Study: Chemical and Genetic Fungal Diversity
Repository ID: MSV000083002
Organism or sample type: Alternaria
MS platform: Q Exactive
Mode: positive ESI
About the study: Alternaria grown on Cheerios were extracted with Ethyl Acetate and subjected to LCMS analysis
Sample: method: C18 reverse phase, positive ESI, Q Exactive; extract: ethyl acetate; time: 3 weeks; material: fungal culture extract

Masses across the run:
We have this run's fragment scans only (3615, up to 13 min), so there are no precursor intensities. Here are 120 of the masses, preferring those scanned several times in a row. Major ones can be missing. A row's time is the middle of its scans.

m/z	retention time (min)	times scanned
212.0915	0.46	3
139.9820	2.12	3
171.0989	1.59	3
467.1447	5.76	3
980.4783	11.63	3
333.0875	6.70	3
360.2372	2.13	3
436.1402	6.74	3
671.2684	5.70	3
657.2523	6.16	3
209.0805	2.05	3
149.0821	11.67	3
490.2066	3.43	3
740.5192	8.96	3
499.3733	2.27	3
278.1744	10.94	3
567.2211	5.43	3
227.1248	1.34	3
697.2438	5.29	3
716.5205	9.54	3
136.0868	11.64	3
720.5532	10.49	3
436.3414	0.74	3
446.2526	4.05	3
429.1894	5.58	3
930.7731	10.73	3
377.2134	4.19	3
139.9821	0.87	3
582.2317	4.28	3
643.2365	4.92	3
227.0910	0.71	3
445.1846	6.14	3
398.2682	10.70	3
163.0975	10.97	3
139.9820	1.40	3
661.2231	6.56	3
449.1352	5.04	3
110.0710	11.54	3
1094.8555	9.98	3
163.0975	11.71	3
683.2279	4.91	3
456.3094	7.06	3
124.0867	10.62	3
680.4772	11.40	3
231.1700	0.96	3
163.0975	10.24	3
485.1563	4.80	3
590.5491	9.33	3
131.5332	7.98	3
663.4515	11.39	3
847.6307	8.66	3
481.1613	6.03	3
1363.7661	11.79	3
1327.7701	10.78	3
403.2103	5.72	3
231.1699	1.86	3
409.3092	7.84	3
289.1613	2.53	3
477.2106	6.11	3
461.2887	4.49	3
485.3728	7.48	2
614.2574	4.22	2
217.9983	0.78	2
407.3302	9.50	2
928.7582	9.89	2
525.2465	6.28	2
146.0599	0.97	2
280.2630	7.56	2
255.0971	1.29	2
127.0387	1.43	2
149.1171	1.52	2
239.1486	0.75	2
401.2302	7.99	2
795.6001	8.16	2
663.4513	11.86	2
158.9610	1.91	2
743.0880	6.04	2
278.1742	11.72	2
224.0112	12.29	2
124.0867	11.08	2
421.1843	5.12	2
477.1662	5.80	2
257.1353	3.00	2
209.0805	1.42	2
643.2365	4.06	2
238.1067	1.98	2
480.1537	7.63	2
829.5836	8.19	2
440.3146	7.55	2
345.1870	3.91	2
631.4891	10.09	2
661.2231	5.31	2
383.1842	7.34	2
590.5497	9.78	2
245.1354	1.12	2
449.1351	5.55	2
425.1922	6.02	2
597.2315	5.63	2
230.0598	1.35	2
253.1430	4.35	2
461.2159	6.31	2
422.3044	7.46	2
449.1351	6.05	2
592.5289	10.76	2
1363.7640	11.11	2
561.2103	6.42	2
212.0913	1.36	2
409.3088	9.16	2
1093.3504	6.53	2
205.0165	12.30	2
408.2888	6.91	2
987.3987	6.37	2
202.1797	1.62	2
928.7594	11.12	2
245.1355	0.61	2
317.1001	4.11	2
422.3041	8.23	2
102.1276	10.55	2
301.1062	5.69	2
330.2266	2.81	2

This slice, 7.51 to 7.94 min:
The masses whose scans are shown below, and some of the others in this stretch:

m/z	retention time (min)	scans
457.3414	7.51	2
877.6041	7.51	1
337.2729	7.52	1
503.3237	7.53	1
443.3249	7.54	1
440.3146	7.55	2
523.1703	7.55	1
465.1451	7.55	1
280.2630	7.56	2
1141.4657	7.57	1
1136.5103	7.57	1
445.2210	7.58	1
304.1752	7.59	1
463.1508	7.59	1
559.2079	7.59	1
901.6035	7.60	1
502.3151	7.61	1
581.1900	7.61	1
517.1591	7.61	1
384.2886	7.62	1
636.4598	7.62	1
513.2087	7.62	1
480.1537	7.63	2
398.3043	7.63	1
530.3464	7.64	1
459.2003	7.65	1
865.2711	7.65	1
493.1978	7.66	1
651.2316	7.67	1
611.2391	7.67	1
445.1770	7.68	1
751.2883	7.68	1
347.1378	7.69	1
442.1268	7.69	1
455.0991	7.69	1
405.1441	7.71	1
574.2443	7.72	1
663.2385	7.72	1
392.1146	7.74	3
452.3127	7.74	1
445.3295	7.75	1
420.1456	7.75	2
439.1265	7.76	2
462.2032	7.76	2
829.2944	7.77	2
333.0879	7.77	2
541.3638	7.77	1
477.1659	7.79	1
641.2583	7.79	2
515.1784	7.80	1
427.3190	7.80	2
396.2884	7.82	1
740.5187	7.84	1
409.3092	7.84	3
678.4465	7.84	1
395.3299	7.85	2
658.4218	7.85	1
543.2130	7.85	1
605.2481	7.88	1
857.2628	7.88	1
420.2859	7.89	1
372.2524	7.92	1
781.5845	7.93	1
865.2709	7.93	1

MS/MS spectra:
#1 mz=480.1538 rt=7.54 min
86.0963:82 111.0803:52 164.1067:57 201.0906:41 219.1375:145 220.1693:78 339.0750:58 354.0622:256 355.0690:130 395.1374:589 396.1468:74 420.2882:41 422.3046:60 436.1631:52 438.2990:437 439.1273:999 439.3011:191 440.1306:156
Low-mass fragments fit 164.1067 C10H14NO+, 111.0803 C7H11O+, 86.0963 C5H12N+.

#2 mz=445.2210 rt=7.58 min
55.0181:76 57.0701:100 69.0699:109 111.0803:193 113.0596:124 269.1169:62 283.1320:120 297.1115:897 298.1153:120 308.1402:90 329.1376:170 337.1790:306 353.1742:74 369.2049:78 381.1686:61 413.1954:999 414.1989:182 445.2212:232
Ion C25H33O7+, likely [M+H]+ of C25H32O7; structure open.
Peaks:
  55.0181: C3H3O+
  57.0701: C4H9+
  69.0699: C5H9+
  111.0803: C7H11O+
  113.0596: C6H9O2+
  269.1169: C17H17O3+
  283.1320: C18H19O3+
  297.1115: C18H17O4+
  329.1376: C19H21O5+
  337.1790: C22H25O3+
  353.1742: C22H25O4+ (C3H8O3 lost)
  369.2049: C23H29O4+ (C2H4O3 lost)
  381.1686: C23H25O5+
  413.1954: C24H29O6+ (CH4O lost)
  445.2212: C25H33O7+ (precursor)

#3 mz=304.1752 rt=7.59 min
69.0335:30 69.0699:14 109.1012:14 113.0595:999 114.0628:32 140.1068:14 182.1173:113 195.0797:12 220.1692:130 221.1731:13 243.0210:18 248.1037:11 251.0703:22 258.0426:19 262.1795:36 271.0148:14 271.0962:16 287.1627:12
[M+NH4]+ of C14H22O6; a weak lead is C=C(C)C(=O)OCCOCCOCCOC(=O)C(=C)C or something close to it.
Peaks:
  113.0595: C6H9O2+
  182.1173: C10H16NO2+
Ranked candidates for C14H22O6 [M+NH4]+:
  C=C(C)C(=O)OCCOCCOCCOC(=O)C(=C)C, p=41%
  something else, p=59%

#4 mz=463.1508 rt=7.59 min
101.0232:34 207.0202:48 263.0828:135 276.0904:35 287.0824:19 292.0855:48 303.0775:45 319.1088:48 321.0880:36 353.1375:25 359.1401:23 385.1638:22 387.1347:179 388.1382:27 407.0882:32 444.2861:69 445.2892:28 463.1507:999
Losses from the precursor: C4H8 to 407.0882. Low-mass fragments fit 101.0232 C4H5O3+.

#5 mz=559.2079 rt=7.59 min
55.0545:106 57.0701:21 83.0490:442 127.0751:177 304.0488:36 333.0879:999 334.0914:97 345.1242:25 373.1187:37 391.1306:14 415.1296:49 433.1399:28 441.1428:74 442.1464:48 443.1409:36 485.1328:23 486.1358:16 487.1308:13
Low-mass fragments fit 127.0751 C7H11O2+, 83.0490 C5H7O+, 55.0545 C4H7+.

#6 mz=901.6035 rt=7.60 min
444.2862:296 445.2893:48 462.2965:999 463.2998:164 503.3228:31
Ion C56H82N2NaO6+, likely [2M+Na]+ of C28H41NO3; structure open. Another ion of the same compound would help confirm this.
Peaks:
  444.2862: C28H39NNaO2+
  462.2965: C28H41NNaO3+

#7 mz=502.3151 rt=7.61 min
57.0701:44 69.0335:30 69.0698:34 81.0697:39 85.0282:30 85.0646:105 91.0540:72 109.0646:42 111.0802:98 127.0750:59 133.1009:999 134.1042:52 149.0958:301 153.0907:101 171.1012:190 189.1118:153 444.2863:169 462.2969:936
Likely CCCc1ccc(C2OC(C(O)CO)C3OC(c4ccc(CCC)cc4)OC(CCC)C3O2)cc1 (C29H40O6, [M+NH4]+).
Peaks:
  57.0701: C4H9+
  85.0646: C5H9O+
  91.0540: C7H7+ benzyl/tropylium
  109.0646: C7H9O+
  111.0802: C7H11O+
  127.0750: C7H11O2+
  133.1009: C10H13+
  149.0958: C10H13O+
  153.0907: C9H13O2+
  171.1012: C9H15O3+
  189.1118: C9H17O4+
  444.2863: C27H40O5+•
  462.2969: C27H42O6+•
Ranked candidates for C29H40O6 [M+NH4]+:
  CCCc1ccc(C2OC(C(O)CO)C3OC(c4ccc(CCC)cc4)OC(CCC)C3O2)cc1, p=78%
  something else, p=22%

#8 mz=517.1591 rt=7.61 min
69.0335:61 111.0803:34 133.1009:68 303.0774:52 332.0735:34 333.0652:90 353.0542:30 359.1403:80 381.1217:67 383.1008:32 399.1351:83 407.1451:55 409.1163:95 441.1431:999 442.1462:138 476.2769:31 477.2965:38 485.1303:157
Ion C25H31ClNaO8+, likely [M+Na]+ of C25H31ClO8; structure open.
Peaks:
  69.0335: C4H5O+
  133.1009: C10H13+
  303.0774: C17H16ClO3+
  359.1403: C21H24ClO3+
  381.1217: C21H23ClNaO3+
  399.1351: C23H24ClO4+
  409.1163: C22H23ClNaO4+
  441.1431: C23H27ClNaO5+ (C2H4O3 lost)

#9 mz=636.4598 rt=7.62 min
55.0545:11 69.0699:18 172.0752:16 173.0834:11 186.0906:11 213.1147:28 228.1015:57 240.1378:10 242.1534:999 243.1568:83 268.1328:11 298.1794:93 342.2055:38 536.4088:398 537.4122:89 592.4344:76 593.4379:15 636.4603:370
Tentative formulas, best first: C33H67NO8P+, score 0.44.

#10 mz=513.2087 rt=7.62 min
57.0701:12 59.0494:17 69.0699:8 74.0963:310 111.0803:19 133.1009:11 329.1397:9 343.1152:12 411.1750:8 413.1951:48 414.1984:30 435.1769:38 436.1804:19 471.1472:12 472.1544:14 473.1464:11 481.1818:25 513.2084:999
Ion formula probably C26H34NaO9+. Another ion of the same compound would help confirm this.

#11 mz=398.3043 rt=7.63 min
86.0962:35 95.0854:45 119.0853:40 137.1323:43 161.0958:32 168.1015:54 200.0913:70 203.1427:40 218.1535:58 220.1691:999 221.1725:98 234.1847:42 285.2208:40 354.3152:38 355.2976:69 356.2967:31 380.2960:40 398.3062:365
Tentative formulas, best first: C26H40NO2+, score 0.90. Under C26H40NO2+: peaks explained: 355.2976 C25H39O+, 234.1847 C15H24NO+, 220.1691 C14H22NO+, 218.1535 C14H20NO+, 203.1427 C14H19O+, 168.1015 C9H14NO2+, 137.1323 C10H17+, 95.0854 C7H11+.

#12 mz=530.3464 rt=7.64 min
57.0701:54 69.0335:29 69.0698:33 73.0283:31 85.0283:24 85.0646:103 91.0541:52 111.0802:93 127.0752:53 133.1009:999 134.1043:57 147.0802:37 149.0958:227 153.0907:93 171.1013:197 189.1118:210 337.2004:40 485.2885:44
Ion C31H48NO6+, likely [M+NH4]+ of C31H44O6; structure open.
Peaks:
  57.0701: C4H9+
  85.0646: C5H9O+
  91.0541: C7H7+
  111.0802: C7H11O+
  127.0752: C7H11O2+
  133.1009: C10H13+
  149.0958: C10H13O+
  153.0907: C9H13O2+
  171.1013: C9H15O3+
  189.1118: C9H17O4+
  337.2004: C19H29O5+
  485.2885: C29H41O6+ (C2H7N lost)

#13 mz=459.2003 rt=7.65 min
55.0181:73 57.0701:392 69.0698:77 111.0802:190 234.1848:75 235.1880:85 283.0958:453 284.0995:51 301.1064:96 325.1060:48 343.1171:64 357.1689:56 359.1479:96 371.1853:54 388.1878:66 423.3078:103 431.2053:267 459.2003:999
Ion C25H31O8+, likely [M+H]+ of C25H30O8; structure open.
Peaks:
  55.0181: C3H3O+
  57.0701: C4H9+
  69.0698: C5H9+
  111.0802: C7H11O+
  283.0958: C17H15O4+
  301.1064: C17H17O5+
  325.1060: C19H17O5+
  343.1171: C19H19O6+
  357.1689: C21H25O5+
  359.1479: C20H23O6+
  371.1853: C22H27O5+ (C3H4O3 lost)
  388.1878: C22H28O6+•
  431.2053: C24H31O7+ (CO lost)
  459.2003: C25H31O8+ (precursor)

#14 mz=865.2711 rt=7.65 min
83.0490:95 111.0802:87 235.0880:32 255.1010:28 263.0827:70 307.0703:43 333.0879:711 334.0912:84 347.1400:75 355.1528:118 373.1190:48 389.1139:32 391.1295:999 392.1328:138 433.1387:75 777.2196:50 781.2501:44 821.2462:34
Low-mass fragments fit 111.0802 C7H11O+, 83.0490 C5H7O+.

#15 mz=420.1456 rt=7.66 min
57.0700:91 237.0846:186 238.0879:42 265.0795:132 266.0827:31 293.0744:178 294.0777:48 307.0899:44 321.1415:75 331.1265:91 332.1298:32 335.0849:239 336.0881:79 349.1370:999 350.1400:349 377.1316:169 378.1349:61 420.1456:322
Low-mass fragments fit 57.0700 C4H9+.

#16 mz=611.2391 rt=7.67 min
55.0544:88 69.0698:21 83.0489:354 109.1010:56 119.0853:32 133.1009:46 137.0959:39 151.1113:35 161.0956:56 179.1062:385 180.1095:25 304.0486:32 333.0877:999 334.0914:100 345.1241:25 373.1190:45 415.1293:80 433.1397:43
Tentative formulas, best first: C23H39N4O15+, score 0.24; C35H35N2O8+, score 0.11. Low-mass fragments fit 109.1010 C8H13+, 83.0489 C5H7O+, 55.0544 C4H7+.

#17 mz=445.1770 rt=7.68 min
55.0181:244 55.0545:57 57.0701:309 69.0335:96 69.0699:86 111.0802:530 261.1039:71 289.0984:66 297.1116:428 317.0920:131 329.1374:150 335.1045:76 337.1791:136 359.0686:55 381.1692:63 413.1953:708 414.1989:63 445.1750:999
Ion formula probably C26H30KO4+. Another ion of the same compound would help confirm this.
Peaks:
  55.0181: C3H3O+
  55.0545: C4H7+
  57.0701: C4H9+
  69.0335: C4H5O+
  69.0699: C5H9+
  111.0802: C7H11O+
  261.1039: C17H18K+
  289.0984: C18H18KO+
  297.1116: C18H17O4+
  317.0920: C19H18KO2+
  335.1045: C19H20KO3+
  337.1791: C22H25O3+
  359.0686: C20H16KO4+ (C6H14 lost)
  445.1750: C26H30KO4+ (precursor)

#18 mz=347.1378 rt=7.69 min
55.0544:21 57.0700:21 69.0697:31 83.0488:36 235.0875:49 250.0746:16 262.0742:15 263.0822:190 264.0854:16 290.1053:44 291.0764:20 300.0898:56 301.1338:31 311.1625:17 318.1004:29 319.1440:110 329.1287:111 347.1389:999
Tentative formulas, best first: C18H20FN2O4+, score 0.50. Losses from the precursor: CO to 319.1440, C4H8 to 291.0764. Low-mass fragments fit 83.0488 C5H7O+, 69.0697 C5H9+, 57.0700 C4H9+, 55.0544 C4H7+.

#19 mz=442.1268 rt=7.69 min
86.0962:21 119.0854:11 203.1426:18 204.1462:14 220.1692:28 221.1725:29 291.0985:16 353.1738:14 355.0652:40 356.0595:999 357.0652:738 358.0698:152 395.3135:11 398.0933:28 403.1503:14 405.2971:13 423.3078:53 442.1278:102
Tentative formulas, best first: C18H24N3O8S+, score 0.66. Top candidate: [M+H]+ of C18H23N3O8S.

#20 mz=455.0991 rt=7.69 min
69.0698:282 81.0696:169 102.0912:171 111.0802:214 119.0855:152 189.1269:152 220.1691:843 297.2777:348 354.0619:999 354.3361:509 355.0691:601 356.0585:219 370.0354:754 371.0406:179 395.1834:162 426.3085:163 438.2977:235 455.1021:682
Low-mass fragments fit 119.0855 C9H11+, 111.0802 C7H11O+, 102.0912 C5H12NO+, 81.0696 C6H9+, 69.0698 C5H9+.

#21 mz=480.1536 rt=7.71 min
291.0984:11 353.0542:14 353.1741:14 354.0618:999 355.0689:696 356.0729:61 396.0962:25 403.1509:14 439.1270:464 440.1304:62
Ion formula probably C25H28ClNNaO5+. Another ion of the same compound would help confirm this.
Peaks:
  354.0618: C18H16ClNaO4+•
  355.0689: C18H17ClNaO4+
  439.1270: C23H25ClNaO5+ (C2H3N lost)

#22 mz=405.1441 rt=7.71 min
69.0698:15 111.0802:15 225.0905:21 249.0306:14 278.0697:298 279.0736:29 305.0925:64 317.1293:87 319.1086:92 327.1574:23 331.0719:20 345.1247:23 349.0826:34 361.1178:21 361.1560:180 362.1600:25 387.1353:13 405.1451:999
Tentative formulas, best first: C21H26O6P+, score 0.40. Losses from the precursor: C4H8 to 349.0826. Low-mass fragments fit 69.0698 C5H9+.

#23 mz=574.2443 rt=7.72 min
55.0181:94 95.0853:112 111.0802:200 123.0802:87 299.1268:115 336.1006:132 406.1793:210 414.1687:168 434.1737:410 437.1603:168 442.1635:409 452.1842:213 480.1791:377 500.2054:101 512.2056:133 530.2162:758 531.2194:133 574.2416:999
Low-mass fragments fit 123.0802 C8H11O+, 111.0802 C7H11O+, 95.0853 C7H11+, 55.0181 C3H3O+.

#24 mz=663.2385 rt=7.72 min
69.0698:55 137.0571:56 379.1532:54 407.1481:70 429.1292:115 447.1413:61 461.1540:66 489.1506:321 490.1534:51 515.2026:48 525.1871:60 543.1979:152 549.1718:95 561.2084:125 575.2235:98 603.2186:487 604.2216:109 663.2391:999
Ion C34H40NaO12+, likely [M+Na]+ of C34H40O12; structure open.
Peaks:
  69.0698: C5H9+
  137.0571: C6H10NaO2+
  379.1532: C23H23O5+
  407.1481: C24H23O6+
  429.1292: C24H22NaO6+
  489.1506: C26H26NaO8+
  515.2026: C29H32NaO7+
  525.1871: C30H30NaO7+
  549.1718: C28H30NaO10+
  575.2235: C31H36NaO9+ (C3H4O3 lost)
  603.2186: C32H36NaO10+ (C2H4O2 lost)
  663.2391: C34H40NaO12+ (precursor)
Ranked candidates for C34H40O12 [M+Na]+:
  Cochliodone J, CC(=O)OC1(C)C(=O)C2=C(CC3(CCCC(C)O3)OC2)C(=C2C(=O)C(C)(OC(C)=O)C(=O)C3=C2CC2(CCCC(C)O2)OC3)C1=O, p=30%
  something else, p=70%

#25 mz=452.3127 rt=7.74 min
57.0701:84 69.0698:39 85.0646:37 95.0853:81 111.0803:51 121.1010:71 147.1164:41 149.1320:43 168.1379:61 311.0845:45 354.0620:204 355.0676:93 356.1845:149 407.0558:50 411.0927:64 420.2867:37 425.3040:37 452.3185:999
Losses from the precursor: CH4O to 420.2867. Low-mass fragments fit 168.1379 C10H18NO+, 149.1320 C11H17+, 147.1164 C11H15+, 121.1010 C9H13+, 111.0803 C7H11O+, 95.0853 C7H11+, 85.0646 C5H9O+, 69.0698 C5H9+, 57.0701 C4H9+.

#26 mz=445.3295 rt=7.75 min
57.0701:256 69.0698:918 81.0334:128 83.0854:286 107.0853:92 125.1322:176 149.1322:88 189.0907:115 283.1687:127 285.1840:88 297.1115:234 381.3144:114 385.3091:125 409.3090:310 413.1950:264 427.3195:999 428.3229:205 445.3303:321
Composition C28H45O4+; not identified further.
Peaks:
  57.0701: C4H9+
  69.0698: C5H9+
  81.0334: C5H5O+
  83.0854: C6H11+
  107.0853: C8H11+
  125.1322: C9H17+
  149.1322: C11H17+
  189.0907: C12H13O2+
  285.1840: C19H25O2+
  381.3144: C27H41O+ (CH2O2 + H2O lost)
  385.3091: C26H41O2+ (C2H4O2 lost)
  409.3090: C28H41O2+ (2 H2O lost)
  427.3195: C28H43O3+ (H2O lost)
  445.3303: C28H45O4+ (precursor)

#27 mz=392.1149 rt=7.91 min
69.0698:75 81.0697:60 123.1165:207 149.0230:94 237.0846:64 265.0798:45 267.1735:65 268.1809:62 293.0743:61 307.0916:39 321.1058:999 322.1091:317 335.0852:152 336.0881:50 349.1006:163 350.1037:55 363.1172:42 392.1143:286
Low-mass fragments fit 123.1165 C9H15+, 81.0697 C6H9+, 69.0698 C5H9+.

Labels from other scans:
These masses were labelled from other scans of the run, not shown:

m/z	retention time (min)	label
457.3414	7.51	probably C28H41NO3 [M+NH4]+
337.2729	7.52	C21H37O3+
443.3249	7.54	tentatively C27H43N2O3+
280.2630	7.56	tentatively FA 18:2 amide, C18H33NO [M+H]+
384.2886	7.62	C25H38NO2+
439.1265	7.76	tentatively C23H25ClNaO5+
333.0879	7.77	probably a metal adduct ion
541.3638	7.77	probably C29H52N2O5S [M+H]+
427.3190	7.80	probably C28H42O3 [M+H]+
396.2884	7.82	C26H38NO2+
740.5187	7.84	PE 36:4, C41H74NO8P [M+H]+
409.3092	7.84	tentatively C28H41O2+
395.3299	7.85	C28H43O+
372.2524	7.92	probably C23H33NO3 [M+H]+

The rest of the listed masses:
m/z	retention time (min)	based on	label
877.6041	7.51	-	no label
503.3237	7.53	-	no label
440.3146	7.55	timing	probably [M+H]+ of the molecule that gives 457.3414 (C28H41NO3)
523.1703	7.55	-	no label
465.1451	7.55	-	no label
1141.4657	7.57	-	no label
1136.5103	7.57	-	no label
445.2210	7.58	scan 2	probably C25H32O7 [M+H]+
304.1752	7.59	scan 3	tentatively C=C(C)C(=O)OCCOCCOCCOC(=O)C(=C)C or an isomer, C14H22O6 [M+NH4]+, usually a lab contaminant
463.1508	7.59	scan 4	no label
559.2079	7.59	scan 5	no label
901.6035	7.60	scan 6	probably C28H41NO3 [2M+Na]+
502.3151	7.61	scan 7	likely CCCc1ccc(C2OC(C(O)CO)C3OC(c4ccc(CCC)cc4)OC(CCC)C3O2)cc1, C29H40O6 [M+NH4]+
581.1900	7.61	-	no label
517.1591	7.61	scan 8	probably C25H31ClO8 [M+Na]+
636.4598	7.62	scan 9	no label
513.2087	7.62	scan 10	tentatively C26H34NaO9+
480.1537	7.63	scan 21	tentatively C25H28ClNNaO5+
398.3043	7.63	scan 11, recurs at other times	no label (perhaps background, or a peak's tail)
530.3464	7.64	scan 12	probably C31H44O6 [M+NH4]+
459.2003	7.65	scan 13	probably C25H30O8 [M+H]+
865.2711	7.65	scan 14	no label
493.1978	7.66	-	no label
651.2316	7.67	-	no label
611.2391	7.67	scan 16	no label
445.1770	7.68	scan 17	tentatively C26H30KO4+
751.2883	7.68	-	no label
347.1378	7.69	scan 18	no label
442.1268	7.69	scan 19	no label
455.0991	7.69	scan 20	no label
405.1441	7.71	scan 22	no label
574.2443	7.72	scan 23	no label
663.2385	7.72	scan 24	probably C34H40O12 [M+Na]+
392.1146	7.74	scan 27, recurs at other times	no label (perhaps background, or a peak's tail)
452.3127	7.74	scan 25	no label
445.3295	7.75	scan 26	C28H45O4+
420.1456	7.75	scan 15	no label
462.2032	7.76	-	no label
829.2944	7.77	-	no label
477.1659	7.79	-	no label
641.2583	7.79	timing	probably [M+H]+ of the molecule that gives 663.2385 (C34H40O12)
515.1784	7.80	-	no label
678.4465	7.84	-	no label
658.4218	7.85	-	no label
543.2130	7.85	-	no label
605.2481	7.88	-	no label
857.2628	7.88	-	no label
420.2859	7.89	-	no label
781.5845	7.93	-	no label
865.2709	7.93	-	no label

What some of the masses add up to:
- At 7.51 min, 2 masses probably come from one molecule, C28H41NO3: 457.3414 [M+NH4]+ and 440.3146 [M+H]+.
- At 7.72 min, 2 masses probably come from one molecule, C34H40O12: 663.2385 [M+Na]+ and 641.2583 [M+H]+.